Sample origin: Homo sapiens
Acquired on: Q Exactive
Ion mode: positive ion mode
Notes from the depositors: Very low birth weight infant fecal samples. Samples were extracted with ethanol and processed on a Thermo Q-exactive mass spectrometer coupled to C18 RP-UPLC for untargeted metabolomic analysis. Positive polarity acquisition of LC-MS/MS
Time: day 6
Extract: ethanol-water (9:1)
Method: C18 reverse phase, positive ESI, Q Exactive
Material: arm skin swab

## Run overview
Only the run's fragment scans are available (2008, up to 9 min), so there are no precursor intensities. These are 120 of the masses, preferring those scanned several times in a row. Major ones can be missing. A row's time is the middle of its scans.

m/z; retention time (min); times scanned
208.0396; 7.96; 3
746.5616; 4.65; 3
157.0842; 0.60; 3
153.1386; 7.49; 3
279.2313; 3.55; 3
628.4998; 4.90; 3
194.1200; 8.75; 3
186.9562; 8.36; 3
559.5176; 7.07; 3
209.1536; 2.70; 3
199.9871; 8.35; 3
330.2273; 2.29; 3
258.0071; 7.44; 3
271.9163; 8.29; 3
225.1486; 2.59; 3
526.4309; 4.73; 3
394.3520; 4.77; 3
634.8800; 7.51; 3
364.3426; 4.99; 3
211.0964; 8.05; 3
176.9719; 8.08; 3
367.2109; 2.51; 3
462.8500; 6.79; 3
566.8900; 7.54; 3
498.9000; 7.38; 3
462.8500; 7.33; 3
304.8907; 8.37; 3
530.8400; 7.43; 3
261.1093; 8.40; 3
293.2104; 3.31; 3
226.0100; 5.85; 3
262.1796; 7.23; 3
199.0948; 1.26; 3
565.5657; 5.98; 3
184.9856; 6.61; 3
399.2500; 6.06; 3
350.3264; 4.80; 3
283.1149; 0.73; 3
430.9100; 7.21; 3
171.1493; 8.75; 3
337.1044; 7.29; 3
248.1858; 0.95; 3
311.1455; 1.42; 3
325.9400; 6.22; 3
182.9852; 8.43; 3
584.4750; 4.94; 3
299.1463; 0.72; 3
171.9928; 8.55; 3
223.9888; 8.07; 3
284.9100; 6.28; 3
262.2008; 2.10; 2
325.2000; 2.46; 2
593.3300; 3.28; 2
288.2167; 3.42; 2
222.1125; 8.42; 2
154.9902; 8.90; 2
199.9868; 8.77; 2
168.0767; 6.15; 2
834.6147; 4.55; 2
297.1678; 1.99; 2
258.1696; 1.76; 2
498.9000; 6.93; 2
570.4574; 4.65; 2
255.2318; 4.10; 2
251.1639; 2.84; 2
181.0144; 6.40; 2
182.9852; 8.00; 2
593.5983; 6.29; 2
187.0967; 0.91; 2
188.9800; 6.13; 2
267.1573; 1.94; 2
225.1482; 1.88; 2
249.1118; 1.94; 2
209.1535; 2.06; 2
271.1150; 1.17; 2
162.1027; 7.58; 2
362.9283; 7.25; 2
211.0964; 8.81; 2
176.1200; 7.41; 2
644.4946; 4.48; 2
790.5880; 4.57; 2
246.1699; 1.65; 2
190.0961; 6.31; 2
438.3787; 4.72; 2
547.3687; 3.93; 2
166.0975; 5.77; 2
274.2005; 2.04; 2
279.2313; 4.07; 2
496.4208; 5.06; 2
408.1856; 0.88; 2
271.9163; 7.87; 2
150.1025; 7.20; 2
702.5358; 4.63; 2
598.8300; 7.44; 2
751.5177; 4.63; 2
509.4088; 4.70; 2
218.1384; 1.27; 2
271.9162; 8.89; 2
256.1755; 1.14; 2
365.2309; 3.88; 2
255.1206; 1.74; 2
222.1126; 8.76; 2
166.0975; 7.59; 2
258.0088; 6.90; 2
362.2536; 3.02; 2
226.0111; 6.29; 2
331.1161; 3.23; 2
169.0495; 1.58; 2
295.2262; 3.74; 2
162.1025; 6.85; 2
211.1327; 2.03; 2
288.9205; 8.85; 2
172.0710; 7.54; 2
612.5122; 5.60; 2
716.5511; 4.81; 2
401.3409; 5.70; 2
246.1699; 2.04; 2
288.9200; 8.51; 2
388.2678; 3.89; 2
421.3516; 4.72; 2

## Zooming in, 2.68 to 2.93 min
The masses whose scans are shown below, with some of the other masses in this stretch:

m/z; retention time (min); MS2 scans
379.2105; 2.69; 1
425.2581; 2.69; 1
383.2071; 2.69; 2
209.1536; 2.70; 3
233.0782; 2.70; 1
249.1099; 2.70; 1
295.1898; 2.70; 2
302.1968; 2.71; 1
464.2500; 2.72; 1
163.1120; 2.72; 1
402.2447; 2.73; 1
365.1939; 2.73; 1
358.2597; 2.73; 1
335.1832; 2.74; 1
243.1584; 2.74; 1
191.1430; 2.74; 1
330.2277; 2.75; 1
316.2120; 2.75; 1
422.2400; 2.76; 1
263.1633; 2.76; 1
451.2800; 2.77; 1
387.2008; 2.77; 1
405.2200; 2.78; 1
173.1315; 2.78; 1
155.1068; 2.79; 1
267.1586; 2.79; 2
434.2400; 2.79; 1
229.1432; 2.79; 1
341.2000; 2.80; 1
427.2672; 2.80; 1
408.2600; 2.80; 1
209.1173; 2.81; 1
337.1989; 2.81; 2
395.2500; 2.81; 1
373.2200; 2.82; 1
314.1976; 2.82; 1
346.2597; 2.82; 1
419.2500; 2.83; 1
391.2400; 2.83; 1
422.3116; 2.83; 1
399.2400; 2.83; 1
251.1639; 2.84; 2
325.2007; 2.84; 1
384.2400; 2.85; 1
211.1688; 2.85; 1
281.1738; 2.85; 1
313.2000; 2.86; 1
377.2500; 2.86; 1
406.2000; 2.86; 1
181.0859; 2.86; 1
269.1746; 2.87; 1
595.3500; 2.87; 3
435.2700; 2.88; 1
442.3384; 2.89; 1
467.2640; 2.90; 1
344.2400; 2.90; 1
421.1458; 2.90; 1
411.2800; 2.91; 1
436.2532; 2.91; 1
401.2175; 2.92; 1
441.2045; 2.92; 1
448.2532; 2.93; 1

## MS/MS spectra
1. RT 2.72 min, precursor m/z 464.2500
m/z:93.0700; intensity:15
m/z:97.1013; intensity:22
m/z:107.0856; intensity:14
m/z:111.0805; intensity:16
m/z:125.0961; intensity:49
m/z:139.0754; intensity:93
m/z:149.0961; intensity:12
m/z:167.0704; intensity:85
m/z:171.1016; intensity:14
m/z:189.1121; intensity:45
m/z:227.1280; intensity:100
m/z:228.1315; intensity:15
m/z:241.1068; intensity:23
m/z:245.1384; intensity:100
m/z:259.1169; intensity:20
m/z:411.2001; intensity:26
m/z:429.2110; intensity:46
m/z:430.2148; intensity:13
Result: Tentative composition C21H38NO10+.
Fragment ions: 93.0700 C7H9+; 97.1013 C7H13+; 107.0856 C8H11+; 111.0805 C7H11O+; 125.0961 C8H13O+; 139.0754 C8H11O2+; 149.0961 C10H13O+; 167.0704 C9H11O3+; 171.1016 C9H15O3+; 189.1121 C9H17O4+; 227.1280 C12H19O4+; 241.1068 C12H17O5+; 245.1384 C12H21O5+; 259.1169 C12H19O6+; 411.2001 C21H31O8+ loss of 2 H2O + NH3; 429.2110 C21H33O9+ loss of H2O + NH3

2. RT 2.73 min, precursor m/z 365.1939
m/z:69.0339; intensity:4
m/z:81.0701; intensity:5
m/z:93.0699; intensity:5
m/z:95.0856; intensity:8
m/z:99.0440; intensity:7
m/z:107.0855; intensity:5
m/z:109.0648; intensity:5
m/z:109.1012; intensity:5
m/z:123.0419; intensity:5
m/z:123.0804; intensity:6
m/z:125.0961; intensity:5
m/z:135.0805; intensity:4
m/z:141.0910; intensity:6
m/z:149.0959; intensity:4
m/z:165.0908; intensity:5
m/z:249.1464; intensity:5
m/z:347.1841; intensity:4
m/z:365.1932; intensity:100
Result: Composition C20H29O6+; not identified further. A better scan would help confirm this. Confidence 0.95.
Fragment ions: 69.0339 C4H5O+; 81.0701 C6H9+; 93.0699 C7H9+; 95.0856 C7H11+; 99.0440 C5H7O2+; 107.0855 C8H11+; 109.0648 C7H9O+; 109.1012 C8H13+; 123.0804 C8H11O+; 125.0961 C8H13O+; 135.0805 C9H11O+; 141.0910 C8H13O2+; 149.0959 C10H13O+; 165.0908 C10H13O2+; 347.1841 C20H27O5+ loss of H2O; 365.1932 precursor

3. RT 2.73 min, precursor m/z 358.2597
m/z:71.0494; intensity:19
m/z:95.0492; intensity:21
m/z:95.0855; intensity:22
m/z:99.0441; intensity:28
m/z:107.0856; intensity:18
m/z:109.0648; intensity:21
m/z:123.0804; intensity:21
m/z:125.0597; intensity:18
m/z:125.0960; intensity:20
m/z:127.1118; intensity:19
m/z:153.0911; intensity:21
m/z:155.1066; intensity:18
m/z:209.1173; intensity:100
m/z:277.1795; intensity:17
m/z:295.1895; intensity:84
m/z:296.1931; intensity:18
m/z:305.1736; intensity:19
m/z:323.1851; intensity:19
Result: Tentative composition C19H36NO5+. Confidence 0.55.
Fragment ions: 71.0494 C4H7O+; 95.0492 C6H7O+; 95.0855 C7H11+; 99.0441 C5H7O2+; 107.0856 C8H11+; 109.0648 C7H9O+; 123.0804 C8H11O+; 125.0597 C7H9O2+; 125.0960 C8H13O+; 127.1118 C8H15O+; 153.0911 C9H13O2+; 155.1066 C9H15O2+; 277.1795 C17H25O3+; 295.1895 C17H27O4+

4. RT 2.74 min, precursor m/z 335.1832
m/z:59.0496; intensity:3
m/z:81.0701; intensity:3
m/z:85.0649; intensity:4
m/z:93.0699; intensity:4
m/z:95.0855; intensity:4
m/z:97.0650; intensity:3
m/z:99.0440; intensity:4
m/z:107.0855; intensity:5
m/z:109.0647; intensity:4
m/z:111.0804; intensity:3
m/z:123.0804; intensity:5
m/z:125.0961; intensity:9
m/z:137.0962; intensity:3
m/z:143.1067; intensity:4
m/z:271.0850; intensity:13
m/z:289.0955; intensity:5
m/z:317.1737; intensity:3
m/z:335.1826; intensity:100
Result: Tentative composition C17H28NaO5+. A better scan would help confirm this. Confidence 0.78.
Fragment ions: 59.0496 C3H7O+; 81.0701 C6H9+; 85.0649 C5H9O+; 93.0699 C7H9+; 95.0855 C7H11+; 97.0650 C6H9O+; 99.0440 C5H7O2+; 107.0855 C8H11+; 109.0647 C7H9O+; 111.0804 C7H11O+; 123.0804 C8H11O+; 125.0961 C8H13O+; 137.0962 C9H13O+; 143.1067 C8H15O2+; 317.1737 C17H26NaO4+ loss of H2O; 335.1826 precursor

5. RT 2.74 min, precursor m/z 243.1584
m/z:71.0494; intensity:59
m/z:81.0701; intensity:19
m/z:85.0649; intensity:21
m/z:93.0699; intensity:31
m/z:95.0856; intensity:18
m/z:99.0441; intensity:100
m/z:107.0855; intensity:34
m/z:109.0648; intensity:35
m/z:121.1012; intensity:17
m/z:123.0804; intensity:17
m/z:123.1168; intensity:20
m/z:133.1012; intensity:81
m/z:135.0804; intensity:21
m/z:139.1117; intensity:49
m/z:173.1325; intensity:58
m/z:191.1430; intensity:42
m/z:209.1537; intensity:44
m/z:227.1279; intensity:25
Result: Likely formula C13H22O4 ([M+H]+, ion C13H23O4+). Confidence 0.90.
Fragment ions: 71.0494 C4H7O+; 81.0701 C6H9+; 85.0649 C5H9O+; 93.0699 C7H9+; 95.0856 C7H11+; 99.0441 C5H7O2+; 107.0855 C8H11+; 109.0648 C7H9O+; 121.1012 C9H13+; 123.0804 C8H11O+; 123.1168 C9H15+; 133.1012 C10H13+; 139.1117 C9H15O+; 227.1279 C12H19O4+ loss of CH4

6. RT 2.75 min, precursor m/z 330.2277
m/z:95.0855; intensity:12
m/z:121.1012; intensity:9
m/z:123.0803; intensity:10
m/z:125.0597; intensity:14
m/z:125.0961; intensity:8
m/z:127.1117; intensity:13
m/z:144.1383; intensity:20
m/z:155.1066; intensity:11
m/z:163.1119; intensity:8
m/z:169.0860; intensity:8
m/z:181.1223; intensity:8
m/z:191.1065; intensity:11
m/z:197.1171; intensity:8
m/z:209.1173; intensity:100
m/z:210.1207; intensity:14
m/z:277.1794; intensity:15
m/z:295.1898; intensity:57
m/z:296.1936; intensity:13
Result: Likely formula C17H28O5 ([M+NH4]+, ion C17H32NO5+). Confidence 0.98.
Fragment ions: 95.0855 C7H11+; 121.1012 C9H13+; 123.0803 C8H11O+; 125.0597 C7H9O2+; 125.0961 C8H13O+; 127.1117 C8H15O+; 155.1066 C9H15O2+; 163.1119 C11H15O+; 169.0860 C9H13O3+; 181.1223 C11H17O2+; 197.1171 C11H17O3+; 277.1794 C17H25O3+ loss of 2 H2O + NH3; 295.1898 C17H27O4+ loss of H2O + NH3

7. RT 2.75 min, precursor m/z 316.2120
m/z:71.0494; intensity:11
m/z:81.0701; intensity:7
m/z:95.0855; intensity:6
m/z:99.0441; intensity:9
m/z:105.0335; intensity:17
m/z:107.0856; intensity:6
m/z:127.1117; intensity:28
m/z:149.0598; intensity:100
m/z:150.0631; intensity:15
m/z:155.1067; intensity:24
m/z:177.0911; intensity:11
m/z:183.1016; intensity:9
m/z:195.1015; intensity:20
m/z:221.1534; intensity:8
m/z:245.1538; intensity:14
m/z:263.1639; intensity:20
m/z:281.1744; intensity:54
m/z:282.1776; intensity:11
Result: Likely formula C16H26O5 ([M+NH4]+, ion C16H30NO5+). Confidence 0.77.
Fragment ions: 71.0494 C4H7O+; 81.0701 C6H9+; 95.0855 C7H11+; 99.0441 C5H7O2+; 105.0335 C7H5O+; 107.0856 C8H11+; 127.1117 C8H15O+; 149.0598 C9H9O2+; 155.1067 C9H15O2+; 183.1016 C10H15O3+; 221.1534 C14H21O2+; 245.1538 C16H21O2+; 263.1639 C16H23O3+ loss of 2 H2O + NH3; 281.1744 C16H25O4+ loss of H2O + NH3

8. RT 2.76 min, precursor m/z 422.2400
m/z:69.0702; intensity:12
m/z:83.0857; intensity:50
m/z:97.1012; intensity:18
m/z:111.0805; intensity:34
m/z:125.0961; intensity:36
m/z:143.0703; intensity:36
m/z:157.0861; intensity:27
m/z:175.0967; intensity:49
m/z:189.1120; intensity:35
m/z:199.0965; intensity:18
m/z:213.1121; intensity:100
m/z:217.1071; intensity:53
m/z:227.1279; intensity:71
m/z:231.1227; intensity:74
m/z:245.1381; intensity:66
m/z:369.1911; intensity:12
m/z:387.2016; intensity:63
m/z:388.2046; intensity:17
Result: Tentative composition C19H36NO9+.
Fragment ions: 69.0702 C5H9+; 83.0857 C6H11+; 97.1012 C7H13+; 111.0805 C7H11O+; 125.0961 C8H13O+; 143.0703 C7H11O3+; 157.0861 C8H13O3+; 175.0967 C8H15O4+; 189.1120 C9H17O4+; 199.0965 C10H15O4+; 213.1121 C11H17O4+; 217.1071 C10H17O5+; 227.1279 C12H19O4+; 231.1227 C11H19O5+; 245.1381 C12H21O5+; 369.1911 C19H29O7+ loss of 2 H2O + NH3; 387.2016 C19H31O8+ loss of H2O + NH3

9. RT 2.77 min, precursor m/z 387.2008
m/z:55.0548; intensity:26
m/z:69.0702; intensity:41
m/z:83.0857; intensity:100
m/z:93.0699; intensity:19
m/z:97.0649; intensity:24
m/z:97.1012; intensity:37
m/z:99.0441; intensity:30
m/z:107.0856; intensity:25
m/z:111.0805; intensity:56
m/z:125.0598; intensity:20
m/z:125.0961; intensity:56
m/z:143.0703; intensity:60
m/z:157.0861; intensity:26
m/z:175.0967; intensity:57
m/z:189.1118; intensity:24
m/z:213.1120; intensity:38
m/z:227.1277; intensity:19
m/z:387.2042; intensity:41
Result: Likely formula C19H30O8 ([M+H]+, ion C19H31O8+). A better scan would help confirm this. Confidence 0.71.
Fragment ions: 55.0548 C4H7+; 69.0702 C5H9+; 83.0857 C6H11+; 93.0699 C7H9+; 97.0649 C6H9O+; 97.1012 C7H13+; 99.0441 C5H7O2+; 107.0856 C8H11+; 111.0805 C7H11O+; 125.0598 C7H9O2+; 125.0961 C8H13O+; 143.0703 C7H11O3+; 157.0861 C8H13O3+; 175.0967 C8H15O4+; 189.1118 C9H17O4+; 213.1120 C11H17O4+; 227.1277 C12H19O4+; 387.2042 precursor

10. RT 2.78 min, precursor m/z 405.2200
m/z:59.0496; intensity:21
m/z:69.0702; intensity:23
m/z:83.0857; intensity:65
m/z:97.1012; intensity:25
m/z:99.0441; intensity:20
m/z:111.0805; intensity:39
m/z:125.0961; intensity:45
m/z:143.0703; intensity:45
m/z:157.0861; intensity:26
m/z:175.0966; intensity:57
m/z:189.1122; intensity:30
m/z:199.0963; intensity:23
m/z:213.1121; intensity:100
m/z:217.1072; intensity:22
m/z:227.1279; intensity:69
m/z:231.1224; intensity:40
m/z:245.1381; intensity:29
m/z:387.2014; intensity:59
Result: Small ions: 97.1012 C7H13+, 83.0857 C6H11+, 69.0702 C5H9+, 59.0496 C3H7O+. No formula scored well. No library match.

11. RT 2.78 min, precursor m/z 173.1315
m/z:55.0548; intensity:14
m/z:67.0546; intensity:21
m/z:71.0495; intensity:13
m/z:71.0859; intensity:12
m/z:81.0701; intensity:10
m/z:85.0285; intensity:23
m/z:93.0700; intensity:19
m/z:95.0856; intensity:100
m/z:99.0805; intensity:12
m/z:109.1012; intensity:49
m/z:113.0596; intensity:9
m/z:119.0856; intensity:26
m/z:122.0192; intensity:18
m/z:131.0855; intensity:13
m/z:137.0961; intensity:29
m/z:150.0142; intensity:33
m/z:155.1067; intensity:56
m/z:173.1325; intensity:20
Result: Tentative composition C13H17+. Confidence 0.72.
Fragment ions: 55.0548 C4H7+; 67.0546 C5H7+; 71.0859 C5H11+; 81.0701 C6H9+ loss of C7H8; 93.0700 C7H9+ loss of C6H8; 95.0856 C7H11+ loss of C6H6; 109.1012 C8H13+ loss of C5H4; 119.0856 C9H11+ loss of C4H6; 131.0855 C10H11+ loss of C3H6; 173.1325 precursor

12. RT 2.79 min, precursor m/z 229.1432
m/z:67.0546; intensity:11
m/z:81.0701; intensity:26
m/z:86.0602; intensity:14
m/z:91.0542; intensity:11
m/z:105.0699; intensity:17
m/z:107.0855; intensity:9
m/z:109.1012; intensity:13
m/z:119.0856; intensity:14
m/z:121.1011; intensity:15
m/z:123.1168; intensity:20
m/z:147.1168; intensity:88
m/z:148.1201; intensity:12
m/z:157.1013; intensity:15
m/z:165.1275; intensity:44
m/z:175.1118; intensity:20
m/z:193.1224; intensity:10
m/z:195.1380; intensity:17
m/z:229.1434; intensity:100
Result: Probably FA 12:2;O2, C12H20O4, as [M+H]+. Confidence 0.74.
Fragment ions: 67.0546 C5H7+; 81.0701 C6H9+; 91.0542 C7H7+; 105.0699 C8H9+; 107.0855 C8H11+; 109.1012 C8H13+; 119.0856 C9H11+; 121.1011 C9H13+; 123.1168 C9H15+; 147.1168 C11H15+; 157.1013 C12H13+; 165.1275 C11H17O+ loss of CH2O2 + H2O; 175.1118 C12H15O+ loss of 3 H2O; 193.1224 C12H17O2+ loss of 2 H2O; 229.1434 precursor

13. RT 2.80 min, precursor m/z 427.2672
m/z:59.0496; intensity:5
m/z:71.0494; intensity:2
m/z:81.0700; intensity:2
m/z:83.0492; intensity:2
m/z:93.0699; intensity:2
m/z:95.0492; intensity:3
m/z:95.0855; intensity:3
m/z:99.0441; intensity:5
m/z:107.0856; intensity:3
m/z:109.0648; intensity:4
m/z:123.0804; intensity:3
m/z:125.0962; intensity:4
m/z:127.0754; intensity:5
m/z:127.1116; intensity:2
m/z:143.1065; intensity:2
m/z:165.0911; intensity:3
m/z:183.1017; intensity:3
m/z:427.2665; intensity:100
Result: Tentative composition C21H40NaO7+. Another ion of the same compound would help confirm this. Confidence 0.70.
Fragment ions: 59.0496 C3H7O+; 71.0494 C4H7O+; 81.0700 C6H9+; 83.0492 C5H7O+; 93.0699 C7H9+; 95.0492 C6H7O+; 95.0855 C7H11+; 99.0441 C5H7O2+; 107.0856 C8H11+; 109.0648 C7H9O+; 123.0804 C8H11O+; 125.0962 C8H13O+; 127.0754 C7H11O2+; 127.1116 C8H15O+; 143.1065 C8H15O2+; 165.0911 C10H13O2+; 183.1017 C10H15O3+; 427.2665 precursor

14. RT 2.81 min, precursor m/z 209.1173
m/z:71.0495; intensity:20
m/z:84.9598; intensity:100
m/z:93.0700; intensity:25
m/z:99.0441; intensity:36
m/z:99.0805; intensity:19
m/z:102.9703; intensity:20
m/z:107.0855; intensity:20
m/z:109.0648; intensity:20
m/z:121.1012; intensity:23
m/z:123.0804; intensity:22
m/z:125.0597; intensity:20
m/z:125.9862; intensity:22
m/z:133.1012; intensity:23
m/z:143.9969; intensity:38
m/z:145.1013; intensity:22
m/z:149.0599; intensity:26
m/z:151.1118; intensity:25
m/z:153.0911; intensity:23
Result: Composition C12H17O3+; not identified further. Confidence 0.99.
Fragment ions: 71.0495 C4H7O+; 93.0700 C7H9+; 99.0441 C5H7O2+; 99.0805 C6H11O+; 107.0855 C8H11+; 109.0648 C7H9O+; 121.1012 C9H13+ loss of C3H4O3; 123.0804 C8H11O+ loss of C4H6O2; 125.0597 C7H9O2+ loss of C5H8O; 133.1012 C10H13+ loss of C2H4O3; 145.1013 C11H13+ loss of CH2O2 + H2O; 149.0599 C9H9O2+ loss of C3H8O; 151.1118 C10H15O+ loss of C2H2O2; 153.0911 C9H13O2+ loss of C3H4O

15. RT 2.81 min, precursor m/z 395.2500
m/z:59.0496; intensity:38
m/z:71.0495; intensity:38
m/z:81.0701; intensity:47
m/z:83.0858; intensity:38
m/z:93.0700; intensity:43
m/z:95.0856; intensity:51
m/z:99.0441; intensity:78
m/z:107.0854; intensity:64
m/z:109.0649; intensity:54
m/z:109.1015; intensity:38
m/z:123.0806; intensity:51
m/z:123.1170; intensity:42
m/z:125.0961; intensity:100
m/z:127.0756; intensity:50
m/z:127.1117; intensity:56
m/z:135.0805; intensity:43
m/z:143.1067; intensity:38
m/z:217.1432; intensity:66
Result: Small ions: 123.1170 C9H15+, 109.1015 C8H13+, 107.0854 C8H11+, 95.0856 C7H11+, 93.0700 C7H9+, 83.0858 C6H11+, 81.0701 C6H9+, 59.0496 C3H7O+. No formula scored well. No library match.

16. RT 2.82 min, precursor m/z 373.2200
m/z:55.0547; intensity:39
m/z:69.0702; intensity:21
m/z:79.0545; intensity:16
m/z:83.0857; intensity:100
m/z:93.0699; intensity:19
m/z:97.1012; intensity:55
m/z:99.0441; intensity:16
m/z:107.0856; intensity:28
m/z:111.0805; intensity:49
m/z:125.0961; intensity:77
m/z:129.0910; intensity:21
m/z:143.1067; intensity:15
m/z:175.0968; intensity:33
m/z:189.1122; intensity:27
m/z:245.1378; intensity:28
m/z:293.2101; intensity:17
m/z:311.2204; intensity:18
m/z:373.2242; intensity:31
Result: Likely formula C19H32O7 ([M+H]+, ion C19H33O7+). Confidence 0.71.
Fragment ions: 55.0547 C4H7+; 69.0702 C5H9+; 79.0545 C6H7+; 83.0857 C6H11+; 93.0699 C7H9+; 97.1012 C7H13+; 99.0441 C5H7O2+; 107.0856 C8H11+; 111.0805 C7H11O+; 125.0961 C8H13O+; 129.0910 C7H13O2+; 143.1067 C8H15O2+; 175.0968 C8H15O4+; 189.1122 C9H17O4+; 245.1378 C12H21O5+; 293.2101 C18H29O3+ loss of CH4O4; 311.2204 C18H31O4+ loss of CH2O3; 373.2242 precursor

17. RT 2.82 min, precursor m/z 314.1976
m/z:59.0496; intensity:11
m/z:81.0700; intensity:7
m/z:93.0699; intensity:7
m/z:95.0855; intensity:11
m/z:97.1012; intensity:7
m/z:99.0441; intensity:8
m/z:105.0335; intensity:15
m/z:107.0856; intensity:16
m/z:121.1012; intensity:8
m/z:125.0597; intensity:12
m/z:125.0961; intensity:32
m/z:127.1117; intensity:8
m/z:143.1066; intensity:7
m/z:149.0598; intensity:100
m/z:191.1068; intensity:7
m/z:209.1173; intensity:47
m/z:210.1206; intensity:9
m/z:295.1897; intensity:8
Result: Tentative composition C16H28NO5+. Another ion of the same compound would help confirm this. Confidence 0.90.
Fragment ions: 59.0496 C3H7O+; 81.0700 C6H9+; 93.0699 C7H9+; 95.0855 C7H11+; 97.1012 C7H13+; 99.0441 C5H7O2+; 105.0335 C7H5O+; 107.0856 C8H11+; 121.1012 C9H13+; 125.0597 C7H9O2+; 125.0961 C8H13O+; 127.1117 C8H15O+; 143.1066 C8H15O2+; 149.0598 C9H9O2+; 209.1173 C12H17O3+

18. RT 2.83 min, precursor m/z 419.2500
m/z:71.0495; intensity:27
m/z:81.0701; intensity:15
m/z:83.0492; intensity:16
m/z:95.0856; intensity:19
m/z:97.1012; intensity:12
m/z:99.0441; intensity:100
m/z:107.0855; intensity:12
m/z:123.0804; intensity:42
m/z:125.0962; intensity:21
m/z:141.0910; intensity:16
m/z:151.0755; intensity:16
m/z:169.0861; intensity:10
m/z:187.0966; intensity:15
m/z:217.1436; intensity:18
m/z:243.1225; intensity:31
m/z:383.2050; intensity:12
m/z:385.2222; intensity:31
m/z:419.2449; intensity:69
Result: Small ions: 107.0855 C8H11+, 97.1012 C7H13+, 95.0856 C7H11+, 81.0701 C6H9+. No formula scored well. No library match.

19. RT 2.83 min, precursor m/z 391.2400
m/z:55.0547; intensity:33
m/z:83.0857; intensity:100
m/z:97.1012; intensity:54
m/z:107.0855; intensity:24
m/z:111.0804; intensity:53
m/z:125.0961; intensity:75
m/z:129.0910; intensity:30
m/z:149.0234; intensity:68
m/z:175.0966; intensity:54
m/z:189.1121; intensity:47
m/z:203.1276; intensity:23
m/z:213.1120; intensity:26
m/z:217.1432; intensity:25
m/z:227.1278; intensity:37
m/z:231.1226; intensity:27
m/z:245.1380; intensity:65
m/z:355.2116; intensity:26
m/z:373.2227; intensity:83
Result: Small ions: 107.0855 C8H11+, 97.1012 C7H13+, 83.0857 C6H11+, 55.0547 C4H7+. No formula scored well. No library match.

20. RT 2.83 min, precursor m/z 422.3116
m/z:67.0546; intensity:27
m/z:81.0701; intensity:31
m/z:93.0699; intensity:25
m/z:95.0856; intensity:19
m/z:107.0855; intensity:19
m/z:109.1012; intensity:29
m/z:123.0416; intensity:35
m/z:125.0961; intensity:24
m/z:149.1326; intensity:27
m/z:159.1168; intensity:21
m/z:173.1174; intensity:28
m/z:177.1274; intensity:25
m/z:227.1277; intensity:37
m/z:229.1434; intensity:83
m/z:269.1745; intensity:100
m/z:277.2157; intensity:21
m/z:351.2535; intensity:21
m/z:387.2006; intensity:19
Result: Tentative composition C21H44NO7+. Another ion of the same compound would help confirm this. Confidence 0.80.
Fragment ions: 67.0546 C5H7+; 81.0701 C6H9+; 93.0699 C7H9+; 95.0856 C7H11+; 107.0855 C8H11+; 109.1012 C8H13+; 125.0961 C8H13O+; 149.1326 C11H17+; 159.1168 C12H15+; 173.1174 C9H17O3+; 177.1274 C12H17O+; 227.1277 C12H19O4+; 229.1434 C12H21O4+; 277.2157 C18H29O2+; 351.2535 C21H35O4+

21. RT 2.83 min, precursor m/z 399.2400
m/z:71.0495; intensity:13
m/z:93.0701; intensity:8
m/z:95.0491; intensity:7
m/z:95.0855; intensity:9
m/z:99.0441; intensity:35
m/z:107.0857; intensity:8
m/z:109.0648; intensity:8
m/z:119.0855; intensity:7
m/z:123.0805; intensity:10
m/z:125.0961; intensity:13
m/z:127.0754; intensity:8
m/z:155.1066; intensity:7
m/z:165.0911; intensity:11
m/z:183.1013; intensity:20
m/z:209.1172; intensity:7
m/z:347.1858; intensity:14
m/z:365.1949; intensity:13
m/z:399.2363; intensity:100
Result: Tentative composition C21H35O7+. A better scan would help confirm this. Confidence 0.71.
Fragment ions: 71.0495 C4H7O+; 93.0701 C7H9+; 95.0491 C6H7O+; 95.0855 C7H11+; 99.0441 C5H7O2+; 107.0857 C8H11+; 109.0648 C7H9O+; 119.0855 C9H11+; 123.0805 C8H11O+; 125.0961 C8H13O+; 127.0754 C7H11O2+; 155.1066 C9H15O2+; 165.0911 C10H13O2+; 183.1013 C10H15O3+; 209.1172 C12H17O3+; 347.1858 C20H27O5+; 365.1949 C20H29O6+; 399.2363 precursor

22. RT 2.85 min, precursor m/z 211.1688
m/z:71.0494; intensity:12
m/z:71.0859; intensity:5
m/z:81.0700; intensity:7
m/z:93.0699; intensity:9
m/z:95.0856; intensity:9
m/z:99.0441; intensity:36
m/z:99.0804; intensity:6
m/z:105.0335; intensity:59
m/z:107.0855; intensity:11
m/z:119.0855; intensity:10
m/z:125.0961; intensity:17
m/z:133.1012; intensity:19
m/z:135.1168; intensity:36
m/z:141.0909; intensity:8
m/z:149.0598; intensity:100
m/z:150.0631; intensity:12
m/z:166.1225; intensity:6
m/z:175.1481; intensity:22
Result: Likely formula C13H22O2 ([M+H]+, ion C13H23O2+).

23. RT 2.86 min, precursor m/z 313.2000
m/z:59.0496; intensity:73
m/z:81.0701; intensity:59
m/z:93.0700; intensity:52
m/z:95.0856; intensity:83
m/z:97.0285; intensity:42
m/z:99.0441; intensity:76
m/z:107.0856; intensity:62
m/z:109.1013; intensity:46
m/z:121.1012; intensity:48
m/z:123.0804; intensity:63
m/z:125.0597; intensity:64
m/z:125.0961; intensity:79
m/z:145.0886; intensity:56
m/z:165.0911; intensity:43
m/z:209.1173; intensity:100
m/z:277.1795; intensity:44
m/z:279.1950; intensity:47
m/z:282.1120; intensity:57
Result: Tentative composition C17H29O5+. Confidence 0.74.
Fragment ions: 59.0496 C3H7O+; 81.0701 C6H9+; 93.0700 C7H9+; 95.0856 C7H11+; 97.0285 C5H5O2+; 99.0441 C5H7O2+; 107.0856 C8H11+; 109.1013 C8H13+; 121.1012 C9H13+; 123.0804 C8H11O+; 125.0597 C7H9O2+; 125.0961 C8H13O+; 165.0911 C10H13O2+; 209.1173 C12H17O3+; 277.1795 C17H25O3+ loss of 2 H2O

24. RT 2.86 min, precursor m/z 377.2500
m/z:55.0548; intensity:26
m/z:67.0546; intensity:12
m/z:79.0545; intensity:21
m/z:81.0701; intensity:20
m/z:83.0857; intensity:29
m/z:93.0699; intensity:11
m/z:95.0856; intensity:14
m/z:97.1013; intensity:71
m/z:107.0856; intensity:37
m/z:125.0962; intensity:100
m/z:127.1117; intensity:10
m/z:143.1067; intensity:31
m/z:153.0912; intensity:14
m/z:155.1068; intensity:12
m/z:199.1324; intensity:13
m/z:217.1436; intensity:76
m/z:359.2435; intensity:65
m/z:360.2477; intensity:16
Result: Tentative composition C19H37O7+.
Fragment ions: 55.0548 C4H7+; 67.0546 C5H7+; 79.0545 C6H7+; 81.0701 C6H9+; 83.0857 C6H11+; 93.0699 C7H9+; 95.0856 C7H11+; 97.1013 C7H13+; 107.0856 C8H11+; 125.0962 C8H13O+; 127.1117 C8H15O+; 143.1067 C8H15O2+; 153.0912 C9H13O2+; 155.1068 C9H15O2+; 199.1324 C11H19O3+; 217.1436 C11H21O4+; 359.2435 C19H35O6+ loss of H2O

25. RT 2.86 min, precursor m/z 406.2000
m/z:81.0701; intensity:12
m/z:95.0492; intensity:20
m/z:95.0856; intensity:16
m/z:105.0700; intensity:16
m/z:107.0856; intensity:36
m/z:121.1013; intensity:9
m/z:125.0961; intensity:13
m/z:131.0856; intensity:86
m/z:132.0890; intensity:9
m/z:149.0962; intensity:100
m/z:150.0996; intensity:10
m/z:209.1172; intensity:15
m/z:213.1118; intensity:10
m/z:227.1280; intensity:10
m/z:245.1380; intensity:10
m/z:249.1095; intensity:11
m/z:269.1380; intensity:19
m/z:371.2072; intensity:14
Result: Small ions: 131.0856 C10H11+, 121.1013 C9H13+, 107.0856 C8H11+, 105.0700 C8H9+, 95.0856 C7H11+, 81.0701 C6H9+. Candidate ion formulas, none certain: C17H32N3O6S+ 0.09. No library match.

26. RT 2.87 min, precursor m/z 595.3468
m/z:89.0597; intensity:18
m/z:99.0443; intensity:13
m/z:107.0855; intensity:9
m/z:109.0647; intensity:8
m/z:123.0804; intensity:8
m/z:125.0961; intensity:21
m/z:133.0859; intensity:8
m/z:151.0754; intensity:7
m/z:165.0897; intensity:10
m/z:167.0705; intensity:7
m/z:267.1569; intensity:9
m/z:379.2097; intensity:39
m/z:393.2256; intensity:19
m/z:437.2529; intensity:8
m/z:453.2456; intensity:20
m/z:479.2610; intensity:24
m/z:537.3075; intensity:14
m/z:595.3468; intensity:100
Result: Tentative composition C30H52NaO10+. A better scan would help confirm this. Confidence 0.66.
Fragment ions: 89.0597 C4H9O2+; 99.0443 C5H7O2+; 107.0855 C8H11+; 109.0647 C7H9O+; 123.0804 C8H11O+; 125.0961 C8H13O+; 133.0859 C6H13O3+; 151.0754 C9H11O2+; 165.0897 C8H14NaO2+; 167.0705 C9H11O3+; 267.1569 C13H24NaO4+; 479.2610 C24H40NaO8+; 595.3468 precursor

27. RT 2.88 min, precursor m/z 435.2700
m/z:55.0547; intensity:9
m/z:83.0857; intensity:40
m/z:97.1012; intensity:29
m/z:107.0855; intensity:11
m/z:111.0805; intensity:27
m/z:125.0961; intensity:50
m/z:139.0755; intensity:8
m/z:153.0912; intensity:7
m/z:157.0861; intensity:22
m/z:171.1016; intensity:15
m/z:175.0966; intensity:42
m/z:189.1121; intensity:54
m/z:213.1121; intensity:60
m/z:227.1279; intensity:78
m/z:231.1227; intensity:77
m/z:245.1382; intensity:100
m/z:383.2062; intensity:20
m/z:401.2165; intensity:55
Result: Small ions: 107.0855 C8H11+, 97.1012 C7H13+, 83.0857 C6H11+, 55.0547 C4H7+. Candidate ion formulas, none certain: C20H39N2O8+ 0.10. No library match.

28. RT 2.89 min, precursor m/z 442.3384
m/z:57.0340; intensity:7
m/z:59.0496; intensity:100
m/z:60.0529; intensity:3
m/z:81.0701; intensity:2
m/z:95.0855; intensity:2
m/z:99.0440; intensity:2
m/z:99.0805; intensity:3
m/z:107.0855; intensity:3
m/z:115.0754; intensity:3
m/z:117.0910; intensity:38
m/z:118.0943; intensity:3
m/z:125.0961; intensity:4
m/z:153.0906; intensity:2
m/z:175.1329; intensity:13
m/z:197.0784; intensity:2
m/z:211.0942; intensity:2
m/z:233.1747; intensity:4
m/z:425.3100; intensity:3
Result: Likely PPG (7), CC(O)COC(C)COC(C)COC(C)COC(C)COC(C)COC(C)CO (C21H44O8, [M+NH4]+). Confidence 0.83.
Fragment ions: 57.0340 C3H5O+; 59.0496 C3H7O+; 117.0910 C6H13O2+; 175.1329 C9H19O3+; 233.1747 C12H25O4+
Chance of each structure for C21H44O8 [M+NH4]+: PPG (7), CC(O)COC(C)COC(C)COC(C)COC(C)COC(C)COC(C)CO, p=0.83; CC(O)COCC(C)OCC(C)OCC(C)OCC(C)OCC(C)OCC(C)O, p=0.03; not listed, p=0.14

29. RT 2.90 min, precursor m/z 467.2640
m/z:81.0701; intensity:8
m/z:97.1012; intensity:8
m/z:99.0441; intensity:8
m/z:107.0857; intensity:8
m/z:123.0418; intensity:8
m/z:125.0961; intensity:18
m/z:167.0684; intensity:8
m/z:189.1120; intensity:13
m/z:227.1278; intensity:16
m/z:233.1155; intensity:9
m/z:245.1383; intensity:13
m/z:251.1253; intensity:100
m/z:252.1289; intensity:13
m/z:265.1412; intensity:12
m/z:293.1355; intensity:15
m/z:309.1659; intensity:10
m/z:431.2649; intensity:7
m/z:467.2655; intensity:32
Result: Tentative composition C23H40NaO8+. This spectrum alone may not be enough to confirm it. Confidence 0.55.
Fragment ions: 81.0701 C6H9+; 97.1012 C7H13+; 99.0441 C5H7O2+; 107.0857 C8H11+; 123.0418 C5H8NaO2+; 125.0961 C8H13O+; 167.0684 C7H12NaO3+; 189.1120 C9H17O4+; 227.1278 C12H19O4+; 245.1383 C12H21O5+; 251.1253 C12H20NaO4+; 265.1412 C13H22NaO4+; 293.1355 C14H22NaO5+; 309.1659 C15H26NaO5+; 467.2655 precursor

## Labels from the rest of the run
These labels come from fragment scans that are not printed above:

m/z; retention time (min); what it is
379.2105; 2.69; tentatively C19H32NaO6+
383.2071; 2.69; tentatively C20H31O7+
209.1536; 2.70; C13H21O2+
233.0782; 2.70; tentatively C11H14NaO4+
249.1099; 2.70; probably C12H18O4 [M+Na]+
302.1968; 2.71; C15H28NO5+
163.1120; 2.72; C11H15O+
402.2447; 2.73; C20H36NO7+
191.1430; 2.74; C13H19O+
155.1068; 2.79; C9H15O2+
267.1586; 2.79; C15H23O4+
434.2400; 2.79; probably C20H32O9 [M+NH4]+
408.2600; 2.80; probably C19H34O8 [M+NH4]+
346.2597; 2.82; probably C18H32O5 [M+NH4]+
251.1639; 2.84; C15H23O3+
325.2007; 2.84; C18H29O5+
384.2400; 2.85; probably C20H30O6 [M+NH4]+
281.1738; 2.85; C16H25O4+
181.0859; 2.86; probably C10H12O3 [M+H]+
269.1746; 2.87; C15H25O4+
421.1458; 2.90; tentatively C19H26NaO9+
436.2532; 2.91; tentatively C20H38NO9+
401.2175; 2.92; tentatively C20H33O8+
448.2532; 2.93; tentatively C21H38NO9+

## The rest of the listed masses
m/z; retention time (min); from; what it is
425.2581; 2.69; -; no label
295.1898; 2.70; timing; probably [M+H-H2O]+ of the molecule that gives 330.2277 (C17H28O5)
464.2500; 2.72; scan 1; tentatively C21H38NO10+
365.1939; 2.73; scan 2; probably C20H29O6+
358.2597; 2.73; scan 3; tentatively C19H36NO5+
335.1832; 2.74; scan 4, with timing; probably [M+Na]+ of the molecule that gives 330.2277 (C17H28O5)
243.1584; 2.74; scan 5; probably C13H22O4 [M+H]+
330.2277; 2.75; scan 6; probably C17H28O5 [M+NH4]+
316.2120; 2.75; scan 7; probably C16H26O5 [M+NH4]+
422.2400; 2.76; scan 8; tentatively C19H36NO9+
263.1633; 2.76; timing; probably [M+H-2H2O]+ of the molecule that gives 316.2120 (C16H26O5)
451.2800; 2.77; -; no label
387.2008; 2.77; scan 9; probably C19H30O8 [M+H]+
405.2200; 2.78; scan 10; no label
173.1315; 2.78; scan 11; tentatively C13H17+
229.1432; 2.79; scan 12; likely FA 12:2;O2, C12H20O4 [M+H]+
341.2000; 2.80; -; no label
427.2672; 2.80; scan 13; tentatively C21H40NaO7+
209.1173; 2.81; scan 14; C12H17O3+
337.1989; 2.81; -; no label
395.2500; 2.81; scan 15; no label
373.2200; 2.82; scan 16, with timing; probably [M+H-H2O]+ of the molecule that gives 408.2600 (C19H34O8)
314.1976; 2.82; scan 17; tentatively C16H28NO5+
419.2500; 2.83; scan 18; no label
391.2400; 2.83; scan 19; no label
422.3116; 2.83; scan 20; tentatively C21H44NO7+
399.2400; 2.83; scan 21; tentatively C21H35O7+
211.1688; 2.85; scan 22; probably C13H22O2 [M+H]+
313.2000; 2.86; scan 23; tentatively C17H29O5+
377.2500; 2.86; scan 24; tentatively C19H37O7+
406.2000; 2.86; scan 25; no label
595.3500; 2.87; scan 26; tentatively C30H52NaO10+
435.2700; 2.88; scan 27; no label
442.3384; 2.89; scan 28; likely PPG (7), C21H44O8 [M+NH4]+, usually a lab contaminant
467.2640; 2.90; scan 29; tentatively C23H40NaO8+
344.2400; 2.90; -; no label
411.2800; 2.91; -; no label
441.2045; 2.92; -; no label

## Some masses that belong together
- At 2.75 min, 3 masses probably come from one molecule, C17H28O5: 330.2277 [M+NH4]+, 335.1832 [M+Na]+ and 295.1898 [M+H-H2O]+.
- At 2.75 min, 2 masses probably come from one molecule, C16H26O5: 316.2120 [M+NH4]+ and 263.1633 [M+H-2H2O]+.
- At 2.80 min, 2 masses probably come from one molecule, C19H34O8: 408.2600 [M+NH4]+ and 373.2200 [M+H-H2O]+.